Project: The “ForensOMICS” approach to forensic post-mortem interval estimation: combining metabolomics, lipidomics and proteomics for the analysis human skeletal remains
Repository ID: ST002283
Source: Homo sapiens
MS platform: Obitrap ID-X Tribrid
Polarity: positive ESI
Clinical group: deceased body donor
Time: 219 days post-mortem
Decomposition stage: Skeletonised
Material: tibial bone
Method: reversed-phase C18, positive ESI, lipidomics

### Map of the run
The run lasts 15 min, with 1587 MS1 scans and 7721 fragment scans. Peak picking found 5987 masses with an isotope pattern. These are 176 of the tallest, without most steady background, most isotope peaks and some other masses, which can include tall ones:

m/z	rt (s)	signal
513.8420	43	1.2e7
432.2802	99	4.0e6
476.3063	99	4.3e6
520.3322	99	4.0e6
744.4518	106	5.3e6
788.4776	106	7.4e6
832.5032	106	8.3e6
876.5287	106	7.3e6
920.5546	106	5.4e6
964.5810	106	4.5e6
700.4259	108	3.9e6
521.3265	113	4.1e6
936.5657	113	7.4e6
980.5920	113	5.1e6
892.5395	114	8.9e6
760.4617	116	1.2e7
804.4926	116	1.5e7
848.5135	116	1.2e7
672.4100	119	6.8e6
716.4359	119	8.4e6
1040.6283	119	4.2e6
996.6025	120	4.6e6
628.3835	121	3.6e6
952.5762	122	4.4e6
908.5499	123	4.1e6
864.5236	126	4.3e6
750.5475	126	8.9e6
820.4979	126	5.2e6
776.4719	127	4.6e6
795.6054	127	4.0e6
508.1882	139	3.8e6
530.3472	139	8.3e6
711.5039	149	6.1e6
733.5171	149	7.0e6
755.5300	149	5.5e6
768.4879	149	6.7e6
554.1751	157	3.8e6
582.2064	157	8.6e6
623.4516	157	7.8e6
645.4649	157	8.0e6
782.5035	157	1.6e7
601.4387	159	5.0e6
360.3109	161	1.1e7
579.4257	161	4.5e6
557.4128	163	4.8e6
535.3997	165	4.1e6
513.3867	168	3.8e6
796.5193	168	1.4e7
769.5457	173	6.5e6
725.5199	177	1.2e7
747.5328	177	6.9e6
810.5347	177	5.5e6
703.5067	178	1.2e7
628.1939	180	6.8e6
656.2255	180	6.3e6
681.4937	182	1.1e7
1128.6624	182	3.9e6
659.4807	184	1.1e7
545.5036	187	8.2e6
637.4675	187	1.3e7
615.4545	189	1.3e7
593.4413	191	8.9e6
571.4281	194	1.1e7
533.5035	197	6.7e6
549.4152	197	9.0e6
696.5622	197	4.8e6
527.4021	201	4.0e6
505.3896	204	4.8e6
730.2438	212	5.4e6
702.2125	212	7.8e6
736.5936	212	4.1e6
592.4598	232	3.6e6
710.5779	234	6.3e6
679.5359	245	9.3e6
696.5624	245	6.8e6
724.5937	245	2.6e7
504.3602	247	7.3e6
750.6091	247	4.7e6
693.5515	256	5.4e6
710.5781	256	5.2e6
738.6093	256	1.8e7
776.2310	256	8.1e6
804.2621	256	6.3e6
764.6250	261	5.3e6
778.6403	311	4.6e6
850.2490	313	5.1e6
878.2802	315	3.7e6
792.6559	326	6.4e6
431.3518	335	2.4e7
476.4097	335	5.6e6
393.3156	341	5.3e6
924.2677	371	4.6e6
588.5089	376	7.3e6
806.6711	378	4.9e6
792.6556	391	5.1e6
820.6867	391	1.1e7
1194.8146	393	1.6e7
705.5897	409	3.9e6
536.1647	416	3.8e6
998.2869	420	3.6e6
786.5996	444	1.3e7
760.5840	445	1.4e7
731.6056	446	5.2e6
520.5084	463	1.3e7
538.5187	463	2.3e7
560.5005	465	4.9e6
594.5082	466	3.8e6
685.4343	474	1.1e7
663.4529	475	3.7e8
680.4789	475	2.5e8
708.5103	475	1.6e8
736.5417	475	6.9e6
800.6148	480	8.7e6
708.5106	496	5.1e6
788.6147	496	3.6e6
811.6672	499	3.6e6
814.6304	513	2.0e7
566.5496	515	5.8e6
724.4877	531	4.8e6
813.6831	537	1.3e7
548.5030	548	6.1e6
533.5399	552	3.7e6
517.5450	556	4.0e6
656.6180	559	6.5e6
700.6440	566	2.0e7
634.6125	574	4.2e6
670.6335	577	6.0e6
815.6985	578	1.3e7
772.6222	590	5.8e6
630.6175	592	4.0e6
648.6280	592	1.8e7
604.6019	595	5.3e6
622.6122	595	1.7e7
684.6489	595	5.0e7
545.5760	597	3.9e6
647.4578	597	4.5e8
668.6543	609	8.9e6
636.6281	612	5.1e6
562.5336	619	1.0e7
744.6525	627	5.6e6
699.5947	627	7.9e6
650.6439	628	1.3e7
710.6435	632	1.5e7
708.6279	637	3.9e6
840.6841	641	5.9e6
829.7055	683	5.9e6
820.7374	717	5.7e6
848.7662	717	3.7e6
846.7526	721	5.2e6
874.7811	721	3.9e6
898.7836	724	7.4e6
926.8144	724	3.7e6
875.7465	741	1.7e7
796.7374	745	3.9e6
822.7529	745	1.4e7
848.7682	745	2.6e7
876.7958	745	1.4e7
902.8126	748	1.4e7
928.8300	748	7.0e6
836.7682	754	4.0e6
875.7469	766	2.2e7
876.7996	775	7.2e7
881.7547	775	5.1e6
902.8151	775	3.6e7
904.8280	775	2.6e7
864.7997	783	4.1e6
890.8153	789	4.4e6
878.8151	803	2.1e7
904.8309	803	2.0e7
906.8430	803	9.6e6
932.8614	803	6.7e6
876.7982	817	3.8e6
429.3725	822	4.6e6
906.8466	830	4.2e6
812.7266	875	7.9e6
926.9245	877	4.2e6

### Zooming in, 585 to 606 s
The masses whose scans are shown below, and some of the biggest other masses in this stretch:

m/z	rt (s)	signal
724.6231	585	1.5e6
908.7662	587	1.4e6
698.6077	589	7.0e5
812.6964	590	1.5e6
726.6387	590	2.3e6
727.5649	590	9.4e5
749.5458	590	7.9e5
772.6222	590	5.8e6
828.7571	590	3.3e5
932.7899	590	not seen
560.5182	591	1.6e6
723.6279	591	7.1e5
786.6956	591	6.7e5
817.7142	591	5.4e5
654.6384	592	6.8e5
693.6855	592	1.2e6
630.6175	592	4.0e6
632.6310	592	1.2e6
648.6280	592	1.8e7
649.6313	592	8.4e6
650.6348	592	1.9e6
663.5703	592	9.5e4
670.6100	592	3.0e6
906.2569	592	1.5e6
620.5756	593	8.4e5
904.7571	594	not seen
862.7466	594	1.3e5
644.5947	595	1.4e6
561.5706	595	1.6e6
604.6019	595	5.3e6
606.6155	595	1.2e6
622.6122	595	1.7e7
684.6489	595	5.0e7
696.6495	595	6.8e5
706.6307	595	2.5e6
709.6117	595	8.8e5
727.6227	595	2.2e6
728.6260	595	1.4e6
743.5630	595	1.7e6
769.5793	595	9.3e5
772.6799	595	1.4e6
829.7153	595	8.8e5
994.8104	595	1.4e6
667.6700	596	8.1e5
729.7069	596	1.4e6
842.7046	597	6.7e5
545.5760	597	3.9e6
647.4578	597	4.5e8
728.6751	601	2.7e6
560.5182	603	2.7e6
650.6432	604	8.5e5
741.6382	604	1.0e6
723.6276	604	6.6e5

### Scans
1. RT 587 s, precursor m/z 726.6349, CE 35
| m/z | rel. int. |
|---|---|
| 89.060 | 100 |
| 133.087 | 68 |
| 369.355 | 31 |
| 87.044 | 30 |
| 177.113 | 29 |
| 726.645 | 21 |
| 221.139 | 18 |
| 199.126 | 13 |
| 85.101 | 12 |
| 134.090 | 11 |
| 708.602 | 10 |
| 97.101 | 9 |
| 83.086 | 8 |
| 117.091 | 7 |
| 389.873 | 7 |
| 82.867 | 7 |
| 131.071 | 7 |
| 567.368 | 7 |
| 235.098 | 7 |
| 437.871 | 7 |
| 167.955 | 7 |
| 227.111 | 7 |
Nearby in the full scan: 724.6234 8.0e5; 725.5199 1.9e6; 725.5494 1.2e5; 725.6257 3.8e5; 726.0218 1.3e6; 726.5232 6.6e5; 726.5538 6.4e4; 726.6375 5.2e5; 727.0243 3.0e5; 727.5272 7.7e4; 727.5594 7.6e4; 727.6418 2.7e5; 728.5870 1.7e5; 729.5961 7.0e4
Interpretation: By mass alone: 117.091 C6H13O2+, 97.101 C7H13+, 89.060 C4H9O2+, 87.044 C4H7O2+, 85.101 C6H13+, 83.086 C6H11+. Possible markers: 89.060 (polyethylene glycol unit). The spectrum may be mixed.

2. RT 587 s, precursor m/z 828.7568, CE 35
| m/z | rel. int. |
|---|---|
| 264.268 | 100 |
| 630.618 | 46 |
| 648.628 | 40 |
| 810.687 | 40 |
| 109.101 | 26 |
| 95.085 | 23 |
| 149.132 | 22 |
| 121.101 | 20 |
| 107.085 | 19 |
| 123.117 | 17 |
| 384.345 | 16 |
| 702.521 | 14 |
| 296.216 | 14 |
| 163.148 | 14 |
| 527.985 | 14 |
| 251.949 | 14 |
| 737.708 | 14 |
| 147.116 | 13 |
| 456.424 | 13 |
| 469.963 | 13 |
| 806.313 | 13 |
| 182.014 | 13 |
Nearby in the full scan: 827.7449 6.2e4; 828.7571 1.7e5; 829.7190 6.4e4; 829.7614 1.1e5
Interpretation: By mass alone: 163.148 C12H19+, 149.132 C11H17+, 147.116 C11H15+, 123.117 C9H15+, 121.101 C9H13+, 109.101 C8H13+, 107.085 C8H11+, 95.085 C7H11+.

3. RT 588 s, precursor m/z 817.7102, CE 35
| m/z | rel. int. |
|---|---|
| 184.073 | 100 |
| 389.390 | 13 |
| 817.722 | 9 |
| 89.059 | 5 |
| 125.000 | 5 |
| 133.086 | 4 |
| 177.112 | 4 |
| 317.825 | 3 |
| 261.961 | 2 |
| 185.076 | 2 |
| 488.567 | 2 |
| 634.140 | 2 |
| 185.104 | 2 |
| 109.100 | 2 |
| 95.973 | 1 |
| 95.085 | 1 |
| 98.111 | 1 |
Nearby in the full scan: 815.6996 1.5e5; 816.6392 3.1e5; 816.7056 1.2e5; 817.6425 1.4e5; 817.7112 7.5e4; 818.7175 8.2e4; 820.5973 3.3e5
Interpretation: Ion C47H98N2O6P+, likely [M+H]+ of C47H97N2O6P; structure open. Likely class: Sphingolipids. The spectrum may be mixed.
Annotated peaks:
- 125.000 C2H6O4P+
- 184.073 C5H15NO4P+
- 817.722 C47H98N2O6P+ precursor

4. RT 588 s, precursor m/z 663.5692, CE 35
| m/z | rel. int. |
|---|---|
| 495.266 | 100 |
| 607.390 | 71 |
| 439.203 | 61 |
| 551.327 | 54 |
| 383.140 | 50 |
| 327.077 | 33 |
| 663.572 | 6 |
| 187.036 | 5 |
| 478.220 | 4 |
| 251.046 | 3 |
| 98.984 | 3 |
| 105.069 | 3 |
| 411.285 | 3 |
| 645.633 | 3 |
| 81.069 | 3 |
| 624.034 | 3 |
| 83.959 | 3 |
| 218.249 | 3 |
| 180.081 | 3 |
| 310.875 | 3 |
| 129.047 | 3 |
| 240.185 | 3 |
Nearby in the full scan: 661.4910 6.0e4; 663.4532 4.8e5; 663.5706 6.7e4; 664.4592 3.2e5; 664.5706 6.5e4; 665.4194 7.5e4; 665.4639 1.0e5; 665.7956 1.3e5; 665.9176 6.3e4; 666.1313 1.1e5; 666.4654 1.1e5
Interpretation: Composition C45H75O3+; not identified further. A better scan would help confirm this. Some main peaks are unassigned, so the spectrum may be mixed. The spectrum may be mixed.

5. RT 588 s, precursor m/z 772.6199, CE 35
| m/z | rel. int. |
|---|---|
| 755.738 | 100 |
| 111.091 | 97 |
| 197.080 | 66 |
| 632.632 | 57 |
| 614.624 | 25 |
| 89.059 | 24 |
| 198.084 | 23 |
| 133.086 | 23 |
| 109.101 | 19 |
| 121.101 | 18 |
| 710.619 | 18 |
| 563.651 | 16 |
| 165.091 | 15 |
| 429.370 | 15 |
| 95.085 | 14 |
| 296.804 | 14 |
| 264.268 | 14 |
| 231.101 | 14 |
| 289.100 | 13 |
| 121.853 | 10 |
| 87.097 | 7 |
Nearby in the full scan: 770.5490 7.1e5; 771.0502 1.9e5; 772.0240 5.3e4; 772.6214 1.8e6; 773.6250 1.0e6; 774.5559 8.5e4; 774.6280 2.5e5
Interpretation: By mass alone: 121.101 C9H13+, 111.091 C6H11N2+, 109.101 C8H13+, 95.085 C7H11+, 89.059 C4H9O2+. Possible markers: 89.059 (polyethylene glycol unit).

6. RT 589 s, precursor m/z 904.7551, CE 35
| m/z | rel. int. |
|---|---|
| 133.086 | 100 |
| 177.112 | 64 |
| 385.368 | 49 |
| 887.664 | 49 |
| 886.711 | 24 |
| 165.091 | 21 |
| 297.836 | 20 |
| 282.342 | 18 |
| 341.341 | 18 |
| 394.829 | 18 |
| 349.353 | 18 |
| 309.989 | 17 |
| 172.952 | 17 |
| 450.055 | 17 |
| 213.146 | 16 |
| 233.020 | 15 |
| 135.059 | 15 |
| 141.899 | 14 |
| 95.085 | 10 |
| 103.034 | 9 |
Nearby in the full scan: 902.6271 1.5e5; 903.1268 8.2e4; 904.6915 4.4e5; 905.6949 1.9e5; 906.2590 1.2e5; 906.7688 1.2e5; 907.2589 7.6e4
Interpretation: Ion formula probably C55H102NO8+. Likely class: Glycerolipids. A better scan would help confirm this.
Annotated peaks:
- 95.085 C7H11+
- 165.091 C10H13O2+
- 341.341 C22H45O2+
- 385.368 C27H47N+•

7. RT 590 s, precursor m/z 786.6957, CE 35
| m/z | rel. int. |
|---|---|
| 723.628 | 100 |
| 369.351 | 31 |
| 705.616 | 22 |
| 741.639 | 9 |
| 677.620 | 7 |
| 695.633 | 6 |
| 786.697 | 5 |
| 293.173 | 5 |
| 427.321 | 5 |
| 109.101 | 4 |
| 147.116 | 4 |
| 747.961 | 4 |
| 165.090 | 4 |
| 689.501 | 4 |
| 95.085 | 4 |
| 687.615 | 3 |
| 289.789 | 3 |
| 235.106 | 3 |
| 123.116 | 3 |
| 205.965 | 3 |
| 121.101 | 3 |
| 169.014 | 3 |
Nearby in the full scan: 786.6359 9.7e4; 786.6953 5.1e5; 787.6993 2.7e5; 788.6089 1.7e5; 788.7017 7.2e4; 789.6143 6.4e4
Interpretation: Ion formula probably C50H92NO5+.
Annotated peaks:
- 293.173 C17H25O4+
- 369.351 C27H45+
- 677.620 C47H81O2+
- 695.633 C47H83O3+ loss of C3H9NO2
- 705.616 C48H81O3+
- 723.628 C48H83O4+
- 741.639 C48H85O5+ loss of C2H7N
- 786.697 C50H92NO5+ precursor

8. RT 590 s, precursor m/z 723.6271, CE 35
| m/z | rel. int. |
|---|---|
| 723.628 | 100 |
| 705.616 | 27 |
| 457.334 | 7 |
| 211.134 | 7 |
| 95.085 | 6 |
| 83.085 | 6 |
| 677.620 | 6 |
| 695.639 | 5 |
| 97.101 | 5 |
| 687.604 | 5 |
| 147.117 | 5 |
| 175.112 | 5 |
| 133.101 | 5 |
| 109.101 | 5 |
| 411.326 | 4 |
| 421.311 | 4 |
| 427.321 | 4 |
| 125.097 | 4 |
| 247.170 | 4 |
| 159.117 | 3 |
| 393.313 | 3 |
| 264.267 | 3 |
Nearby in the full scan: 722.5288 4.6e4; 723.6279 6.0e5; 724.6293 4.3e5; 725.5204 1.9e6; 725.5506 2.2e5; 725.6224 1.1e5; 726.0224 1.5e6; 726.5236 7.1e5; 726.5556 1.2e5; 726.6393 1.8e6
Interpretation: Appears at about the same time as scan 7, which has this ion among its fragments, so it may be a piece formed before the scan. Without that clue: Ion formula probably C48H83O4+. A better scan would help confirm this.
Annotated peaks:
- 83.085 C6H11+
- 95.085 C7H11+
- 97.101 C7H13+
- 109.101 C8H13+
- 125.097 C8H13O+
- 147.117 C11H15+
- 159.117 C12H15+
- 175.112 C12H15O+
- 393.313 C28H41O+
- 411.326 C28H43O2+
- 427.321 C28H43O3+
- 677.620 C47H81O2+ loss of CH2O2
- 687.604 C48H79O2+ loss of 2 H2O
- 705.616 C48H81O3+ loss of H2O
- 723.628 C48H83O4+ precursor

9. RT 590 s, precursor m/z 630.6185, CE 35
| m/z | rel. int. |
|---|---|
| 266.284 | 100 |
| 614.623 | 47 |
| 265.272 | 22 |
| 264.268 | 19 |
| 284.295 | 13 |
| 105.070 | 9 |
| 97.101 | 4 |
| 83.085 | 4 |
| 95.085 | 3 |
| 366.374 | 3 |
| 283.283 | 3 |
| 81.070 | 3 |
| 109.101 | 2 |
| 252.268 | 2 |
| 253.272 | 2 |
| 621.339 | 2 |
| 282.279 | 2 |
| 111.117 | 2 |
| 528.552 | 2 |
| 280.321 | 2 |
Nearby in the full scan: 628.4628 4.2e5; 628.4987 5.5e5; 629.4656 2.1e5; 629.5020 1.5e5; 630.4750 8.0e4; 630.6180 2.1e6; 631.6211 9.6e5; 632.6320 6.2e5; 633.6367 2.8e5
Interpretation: Ion C42H80NO2+, likely [M+H-H2O]+ of C42H81NO3; structure open.
Annotated peaks:
- 83.085 C6H11+
- 97.101 C7H13+
- 105.070 C8H9+
- 264.268 C18H34N+
- 266.284 C18H36N+
- 284.295 C18H38NO+
Chance of each structure for C42H79NO2 [M+H]+:
- 6% N-(3-hydroxyoctadec-4-en-2-yl)tetracosa-2,4-dienamide, CCCCCCCCCCCCCC=CC(O)C(C)NC(=O)C=CC=CCCCCCCCCCCCCCCCCCCC
- 94% something else

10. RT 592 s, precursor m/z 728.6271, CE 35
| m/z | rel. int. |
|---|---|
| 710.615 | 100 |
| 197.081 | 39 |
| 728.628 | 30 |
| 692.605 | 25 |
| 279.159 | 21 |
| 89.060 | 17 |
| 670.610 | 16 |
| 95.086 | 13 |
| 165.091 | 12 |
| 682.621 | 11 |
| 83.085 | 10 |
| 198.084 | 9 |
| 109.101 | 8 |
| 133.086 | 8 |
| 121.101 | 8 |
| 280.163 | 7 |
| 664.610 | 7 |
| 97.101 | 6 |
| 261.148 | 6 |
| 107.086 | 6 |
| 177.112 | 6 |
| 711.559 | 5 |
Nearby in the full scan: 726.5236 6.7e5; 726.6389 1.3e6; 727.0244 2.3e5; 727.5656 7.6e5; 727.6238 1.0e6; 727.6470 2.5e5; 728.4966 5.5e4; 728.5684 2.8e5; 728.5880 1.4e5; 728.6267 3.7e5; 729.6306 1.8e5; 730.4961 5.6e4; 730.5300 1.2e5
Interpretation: Mass differences fit H2O to 710.615. By mass alone: 165.091 C10H13O2+, 121.101 C9H13+, 109.101 C8H13+, 107.086 C8H11+, 97.101 C7H13+, 95.086 C7H11+, 89.060 C4H9O2+, 83.085 C6H11+. Possible markers: 89.060 (polyethylene glycol unit). Ranked ion formulas (unconfirmed): C45H82N3O4+ 0.27. The spectrum may be mixed.

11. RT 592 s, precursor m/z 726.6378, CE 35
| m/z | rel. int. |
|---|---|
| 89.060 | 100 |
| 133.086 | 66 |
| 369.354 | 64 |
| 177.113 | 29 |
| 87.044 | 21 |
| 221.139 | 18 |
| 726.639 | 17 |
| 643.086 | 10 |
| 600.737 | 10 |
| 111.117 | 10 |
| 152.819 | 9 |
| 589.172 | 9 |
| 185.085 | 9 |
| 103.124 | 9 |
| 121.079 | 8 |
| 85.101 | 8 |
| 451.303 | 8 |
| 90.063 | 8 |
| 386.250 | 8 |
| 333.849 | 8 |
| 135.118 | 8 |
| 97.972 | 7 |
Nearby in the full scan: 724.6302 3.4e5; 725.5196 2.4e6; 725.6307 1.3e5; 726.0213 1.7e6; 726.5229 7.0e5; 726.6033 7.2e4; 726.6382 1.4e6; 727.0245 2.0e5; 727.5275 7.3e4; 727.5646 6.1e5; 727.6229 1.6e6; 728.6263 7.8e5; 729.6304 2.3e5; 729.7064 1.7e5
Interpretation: By mass alone: 111.117 C8H15+, 89.060 C4H9O2+, 87.044 C4H7O2+, 85.101 C6H13+. Possible markers: 89.060 (polyethylene glycol unit). The spectrum may be mixed.

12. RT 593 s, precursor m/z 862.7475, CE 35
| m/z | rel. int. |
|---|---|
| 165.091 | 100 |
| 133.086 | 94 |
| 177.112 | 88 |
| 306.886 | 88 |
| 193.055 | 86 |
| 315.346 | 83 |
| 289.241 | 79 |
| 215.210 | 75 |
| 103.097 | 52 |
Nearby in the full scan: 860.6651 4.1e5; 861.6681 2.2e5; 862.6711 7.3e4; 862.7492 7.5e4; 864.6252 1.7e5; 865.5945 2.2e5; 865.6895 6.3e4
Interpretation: Composition C53H100NO7+; not identified further. A better scan would help confirm this.

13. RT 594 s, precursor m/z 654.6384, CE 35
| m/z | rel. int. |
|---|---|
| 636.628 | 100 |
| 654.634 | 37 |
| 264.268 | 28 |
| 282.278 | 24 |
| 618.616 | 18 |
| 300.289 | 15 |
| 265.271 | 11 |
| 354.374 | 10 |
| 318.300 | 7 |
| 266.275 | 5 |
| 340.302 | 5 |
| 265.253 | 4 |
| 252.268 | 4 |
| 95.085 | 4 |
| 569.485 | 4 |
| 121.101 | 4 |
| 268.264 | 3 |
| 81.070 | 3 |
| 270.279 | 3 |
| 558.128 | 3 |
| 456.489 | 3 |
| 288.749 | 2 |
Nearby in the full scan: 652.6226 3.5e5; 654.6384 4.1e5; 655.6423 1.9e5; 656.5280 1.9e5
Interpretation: Likely the lipid Cer 41:0;O3 (C41H83NO4, [M+H]+).
Annotated peaks:
- 252.268 C17H34N+
- 264.268 C18H34N+
- 282.278 C18H36NO+
- 300.289 C18H38NO2+
- 318.300 C18H40NO3+
- 618.616 C41H80NO2+ loss of 2 H2O
- 636.628 C41H82NO3+ loss of H2O
- 654.634 C41H84NO4+ precursor

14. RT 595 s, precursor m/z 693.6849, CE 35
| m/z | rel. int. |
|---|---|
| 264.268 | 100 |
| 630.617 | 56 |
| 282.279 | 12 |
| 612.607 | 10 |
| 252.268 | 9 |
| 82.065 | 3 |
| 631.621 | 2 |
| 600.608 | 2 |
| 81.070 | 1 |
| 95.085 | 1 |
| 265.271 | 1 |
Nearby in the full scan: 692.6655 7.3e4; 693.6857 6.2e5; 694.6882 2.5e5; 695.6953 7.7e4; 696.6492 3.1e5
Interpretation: A weak lead: Cer 44:2;O2, C44H85NO3, [M+NH4]+.
Annotated peaks:
- 252.268 C17H34N+
- 264.268 C18H34N+
- 282.279 C18H36NO+
- 612.607 C42H78NO+
- 630.617 C42H80NO2+

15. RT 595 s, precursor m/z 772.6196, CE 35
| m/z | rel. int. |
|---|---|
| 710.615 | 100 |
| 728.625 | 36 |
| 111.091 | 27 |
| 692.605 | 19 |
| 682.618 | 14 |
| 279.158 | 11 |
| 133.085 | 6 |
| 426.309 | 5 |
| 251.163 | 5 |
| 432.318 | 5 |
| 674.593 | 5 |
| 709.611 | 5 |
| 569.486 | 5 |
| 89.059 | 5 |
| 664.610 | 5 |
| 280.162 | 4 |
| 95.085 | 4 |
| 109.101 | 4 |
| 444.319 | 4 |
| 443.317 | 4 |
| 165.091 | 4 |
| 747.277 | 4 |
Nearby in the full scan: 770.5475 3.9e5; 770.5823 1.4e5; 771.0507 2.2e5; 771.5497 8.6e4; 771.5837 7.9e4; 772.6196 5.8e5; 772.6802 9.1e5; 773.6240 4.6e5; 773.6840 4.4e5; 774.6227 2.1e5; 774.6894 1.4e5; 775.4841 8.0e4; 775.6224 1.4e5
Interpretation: By mass alone: 111.091 C6H11N2+. The spectrum may be mixed.

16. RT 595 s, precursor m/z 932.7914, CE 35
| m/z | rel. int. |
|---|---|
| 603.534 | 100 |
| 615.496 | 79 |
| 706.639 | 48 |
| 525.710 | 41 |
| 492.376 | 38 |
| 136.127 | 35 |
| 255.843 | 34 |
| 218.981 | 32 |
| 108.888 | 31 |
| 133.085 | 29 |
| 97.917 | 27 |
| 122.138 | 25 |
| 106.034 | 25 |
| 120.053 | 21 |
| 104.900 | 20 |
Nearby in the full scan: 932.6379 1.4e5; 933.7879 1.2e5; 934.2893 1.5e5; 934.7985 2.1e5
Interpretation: Composition C57H106NO8+; not identified further. A better scan would help confirm this.

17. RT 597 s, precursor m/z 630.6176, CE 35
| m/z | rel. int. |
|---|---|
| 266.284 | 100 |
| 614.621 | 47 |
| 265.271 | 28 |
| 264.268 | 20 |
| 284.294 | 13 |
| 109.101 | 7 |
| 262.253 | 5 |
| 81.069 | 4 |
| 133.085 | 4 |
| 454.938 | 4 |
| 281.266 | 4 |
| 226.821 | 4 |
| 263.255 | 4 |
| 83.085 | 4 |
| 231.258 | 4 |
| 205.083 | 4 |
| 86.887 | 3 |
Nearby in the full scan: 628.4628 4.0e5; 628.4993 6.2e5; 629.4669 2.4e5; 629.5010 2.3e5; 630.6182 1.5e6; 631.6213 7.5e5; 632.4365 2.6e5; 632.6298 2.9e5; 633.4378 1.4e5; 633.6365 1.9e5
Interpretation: Ion C42H80NO2+, likely [M+H-H2O]+ of C42H81NO3; structure open.
Annotated peaks:
- 81.069 C6H9+
- 109.101 C8H13+
- 262.253 C18H32N+
- 264.268 C18H34N+
- 266.284 C18H36N+
- 284.294 C18H38NO+
Chance of each structure for C42H79NO2 [M+H]+:
- 6% N-(3-hydroxyoctadec-4-en-2-yl)tetracosa-2,4-dienamide, CCCCCCCCCCCCCC=CC(O)C(C)NC(=O)C=CC=CCCCCCCCCCCCCCCCCCCC
- 94% something else

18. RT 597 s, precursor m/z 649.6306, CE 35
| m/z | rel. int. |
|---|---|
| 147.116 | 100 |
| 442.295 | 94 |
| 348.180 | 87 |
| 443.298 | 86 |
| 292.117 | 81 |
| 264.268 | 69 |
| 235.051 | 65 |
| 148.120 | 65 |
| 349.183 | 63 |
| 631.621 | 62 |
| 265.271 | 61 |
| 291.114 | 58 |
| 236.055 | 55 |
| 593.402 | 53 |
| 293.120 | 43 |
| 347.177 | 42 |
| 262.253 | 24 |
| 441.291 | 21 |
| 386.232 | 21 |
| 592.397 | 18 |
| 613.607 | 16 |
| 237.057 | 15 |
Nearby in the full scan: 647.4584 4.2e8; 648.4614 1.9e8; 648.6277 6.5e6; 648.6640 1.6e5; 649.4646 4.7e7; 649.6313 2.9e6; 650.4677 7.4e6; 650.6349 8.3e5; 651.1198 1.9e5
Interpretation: Composition C42H82NO3+; not identified further. What was isolated is the M+1 isotope of that ion. The spectrum may be mixed.

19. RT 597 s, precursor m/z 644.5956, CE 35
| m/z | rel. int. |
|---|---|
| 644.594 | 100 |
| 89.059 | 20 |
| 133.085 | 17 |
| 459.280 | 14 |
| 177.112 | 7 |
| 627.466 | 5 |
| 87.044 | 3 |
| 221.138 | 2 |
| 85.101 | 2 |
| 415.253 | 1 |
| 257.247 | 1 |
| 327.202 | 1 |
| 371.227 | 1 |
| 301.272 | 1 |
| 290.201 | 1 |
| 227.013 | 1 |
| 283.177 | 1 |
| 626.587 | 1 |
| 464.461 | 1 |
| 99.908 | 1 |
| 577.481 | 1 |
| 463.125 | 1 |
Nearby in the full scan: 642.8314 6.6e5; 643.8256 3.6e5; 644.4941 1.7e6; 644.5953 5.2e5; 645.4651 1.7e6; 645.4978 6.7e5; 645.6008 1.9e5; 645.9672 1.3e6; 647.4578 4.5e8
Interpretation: Likely the lipid Cer 40:1;O2 (C40H79NO3, [M+Na]+). Another ion of the same compound would help confirm this. The spectrum may be mixed.
Annotated peaks:
- 85.101 C6H13+
- 87.044 C4H7O2+
- 257.247 C16H33O2+
- 301.272 C18H37O3+
- 644.594 C40H79NNaO3+ precursor

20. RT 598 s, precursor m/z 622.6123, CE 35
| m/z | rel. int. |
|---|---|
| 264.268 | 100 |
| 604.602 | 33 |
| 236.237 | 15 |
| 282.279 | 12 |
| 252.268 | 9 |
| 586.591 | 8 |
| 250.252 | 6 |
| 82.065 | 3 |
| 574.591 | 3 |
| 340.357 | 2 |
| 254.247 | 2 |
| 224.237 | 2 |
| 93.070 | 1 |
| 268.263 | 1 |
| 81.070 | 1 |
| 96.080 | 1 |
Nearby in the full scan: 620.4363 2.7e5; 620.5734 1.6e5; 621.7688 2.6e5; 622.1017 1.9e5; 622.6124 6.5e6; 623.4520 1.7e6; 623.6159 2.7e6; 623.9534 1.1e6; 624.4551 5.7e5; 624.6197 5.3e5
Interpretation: Appears at about the same time as scan 19, and the two masses fit one molecule, C40H79NO3, as [M+Na]+ there and [M+H]+ here. Lipid: Cer 18:1;O2/22:0 (C40H79NO3, [M+H]+). Double-bond positions are not determined.
Annotated peaks:
- 236.237 C16H30N+
- 250.252 C17H32N+
- 252.268 C17H34N+
- 264.268 C18H34N+
- 282.279 C18H36NO+
- 586.591 C40H76NO+ loss of 2 H2O
- 604.602 C40H78NO2+ loss of H2O

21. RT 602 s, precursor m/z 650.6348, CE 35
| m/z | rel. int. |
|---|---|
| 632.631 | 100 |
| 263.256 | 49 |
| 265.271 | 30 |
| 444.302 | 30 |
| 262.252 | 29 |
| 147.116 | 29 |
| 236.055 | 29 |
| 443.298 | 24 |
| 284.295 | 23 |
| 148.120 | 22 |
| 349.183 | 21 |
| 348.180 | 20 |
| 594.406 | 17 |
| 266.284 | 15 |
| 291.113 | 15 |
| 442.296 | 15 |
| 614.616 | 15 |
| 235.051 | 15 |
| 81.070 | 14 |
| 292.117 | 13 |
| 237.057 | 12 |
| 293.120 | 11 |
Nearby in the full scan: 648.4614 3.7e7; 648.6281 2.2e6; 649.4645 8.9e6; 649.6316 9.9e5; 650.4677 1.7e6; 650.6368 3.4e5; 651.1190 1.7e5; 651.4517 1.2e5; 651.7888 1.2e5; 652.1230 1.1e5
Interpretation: Composition C42H82NO3+; not identified further. What was isolated is the M+2 isotope of that ion. The spectrum may be mixed.

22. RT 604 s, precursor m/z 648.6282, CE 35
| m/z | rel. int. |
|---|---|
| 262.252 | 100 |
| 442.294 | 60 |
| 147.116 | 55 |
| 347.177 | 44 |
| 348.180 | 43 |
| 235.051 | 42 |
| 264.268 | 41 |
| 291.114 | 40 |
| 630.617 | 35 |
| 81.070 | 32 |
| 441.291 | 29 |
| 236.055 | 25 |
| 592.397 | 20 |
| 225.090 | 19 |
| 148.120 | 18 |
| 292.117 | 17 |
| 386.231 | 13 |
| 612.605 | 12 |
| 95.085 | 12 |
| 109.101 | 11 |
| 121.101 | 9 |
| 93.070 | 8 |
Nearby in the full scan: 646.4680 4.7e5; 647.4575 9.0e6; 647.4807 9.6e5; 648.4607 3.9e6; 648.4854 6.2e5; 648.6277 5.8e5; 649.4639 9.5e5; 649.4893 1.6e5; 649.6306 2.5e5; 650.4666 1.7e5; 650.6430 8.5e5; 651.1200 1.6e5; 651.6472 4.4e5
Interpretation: This mass peaks at the same time as that of scan 9, and the two masses fit one molecule, C42H81NO3, as [M+H-H2O]+ there and [M+H]+ here. That would make the ion C42H82NO3+.

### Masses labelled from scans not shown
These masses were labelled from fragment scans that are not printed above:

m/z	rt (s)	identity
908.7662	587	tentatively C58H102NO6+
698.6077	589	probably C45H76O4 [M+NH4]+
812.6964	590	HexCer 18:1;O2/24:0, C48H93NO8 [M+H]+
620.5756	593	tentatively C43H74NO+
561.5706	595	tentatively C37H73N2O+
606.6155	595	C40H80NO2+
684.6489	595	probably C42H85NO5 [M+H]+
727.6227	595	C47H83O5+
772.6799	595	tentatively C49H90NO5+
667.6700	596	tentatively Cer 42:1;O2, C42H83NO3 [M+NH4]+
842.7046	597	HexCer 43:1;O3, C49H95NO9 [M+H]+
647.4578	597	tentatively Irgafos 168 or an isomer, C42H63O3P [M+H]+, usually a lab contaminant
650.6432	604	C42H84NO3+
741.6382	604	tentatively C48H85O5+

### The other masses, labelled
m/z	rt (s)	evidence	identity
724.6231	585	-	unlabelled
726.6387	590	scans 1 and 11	unlabelled
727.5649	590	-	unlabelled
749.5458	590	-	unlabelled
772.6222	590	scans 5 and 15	unlabelled
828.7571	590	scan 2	unlabelled
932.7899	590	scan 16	probably C57H106NO8+ (not in the survey scan, so doubtful)
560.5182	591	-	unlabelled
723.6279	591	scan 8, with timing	C48H83O4+, probably an in-source fragment of the molecule that gives 786.6956 (tentatively C50H92NO5+)
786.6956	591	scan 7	tentatively C50H92NO5+
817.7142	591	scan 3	probably C47H97N2O6P [M+H]+ (the spectrum may be mixed)
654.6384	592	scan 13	likely Cer 41:0;O3, C41H83NO4 [M+H]+
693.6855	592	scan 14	tentatively Cer 44:2;O2, C44H85NO3 [M+NH4]+
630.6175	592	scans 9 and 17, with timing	probably [M+H-H2O]+ of the molecule that gives 648.6280 (C42H81NO3)
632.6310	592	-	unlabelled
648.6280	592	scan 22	probably C42H81NO3 [M+H]+ (the spectrum may be mixed)
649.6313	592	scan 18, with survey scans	probably an isotope peak of 648.6280
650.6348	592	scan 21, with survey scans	probably an isotope peak of 648.6280
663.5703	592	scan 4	probably C45H75O3+ (the spectrum may be mixed)
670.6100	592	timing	probably [M+Na]+ of the molecule that gives 648.6280 (C42H81NO3)
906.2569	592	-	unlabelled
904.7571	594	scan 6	tentatively C55H102NO8+ (not in the survey scan, so doubtful)
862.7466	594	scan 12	probably C53H100NO7+
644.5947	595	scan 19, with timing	probably [M+Na]+ of the molecule that gives 622.6122 (Cer 18:1;O2/22:0)
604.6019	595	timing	probably [M+H-H2O]+ of the molecule that gives 622.6122 (Cer 18:1;O2/22:0)
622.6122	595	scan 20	Cer 18:1;O2/22:0, C40H79NO3 [M+H]+
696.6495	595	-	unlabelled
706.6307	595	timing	probably [M+Na]+ of the molecule that gives 684.6489 (C42H85NO5)
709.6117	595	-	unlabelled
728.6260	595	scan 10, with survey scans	probably an isotope peak of 727.6227
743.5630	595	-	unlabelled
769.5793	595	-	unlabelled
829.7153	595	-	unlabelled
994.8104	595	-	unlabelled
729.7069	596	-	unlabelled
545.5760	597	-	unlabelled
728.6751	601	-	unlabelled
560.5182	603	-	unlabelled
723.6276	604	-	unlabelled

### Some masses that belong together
- At 592 s, 3 masses probably come from one molecule, C42H81NO3: 648.6280 [M+H]+, 670.6100 [M+Na]+ and 630.6175 [M+H-H2O]+.
- At 595 s, 3 masses probably come from one molecule, Cer 18:1;O2/22:0 (C40H79NO3): 622.6122 [M+H]+, 644.5947 [M+Na]+ and 604.6019 [M+H-H2O]+.
- At 595 s, 2 masses probably come from one molecule, C42H85NO5: 684.6489 [M+H]+ and 706.6307 [M+Na]+.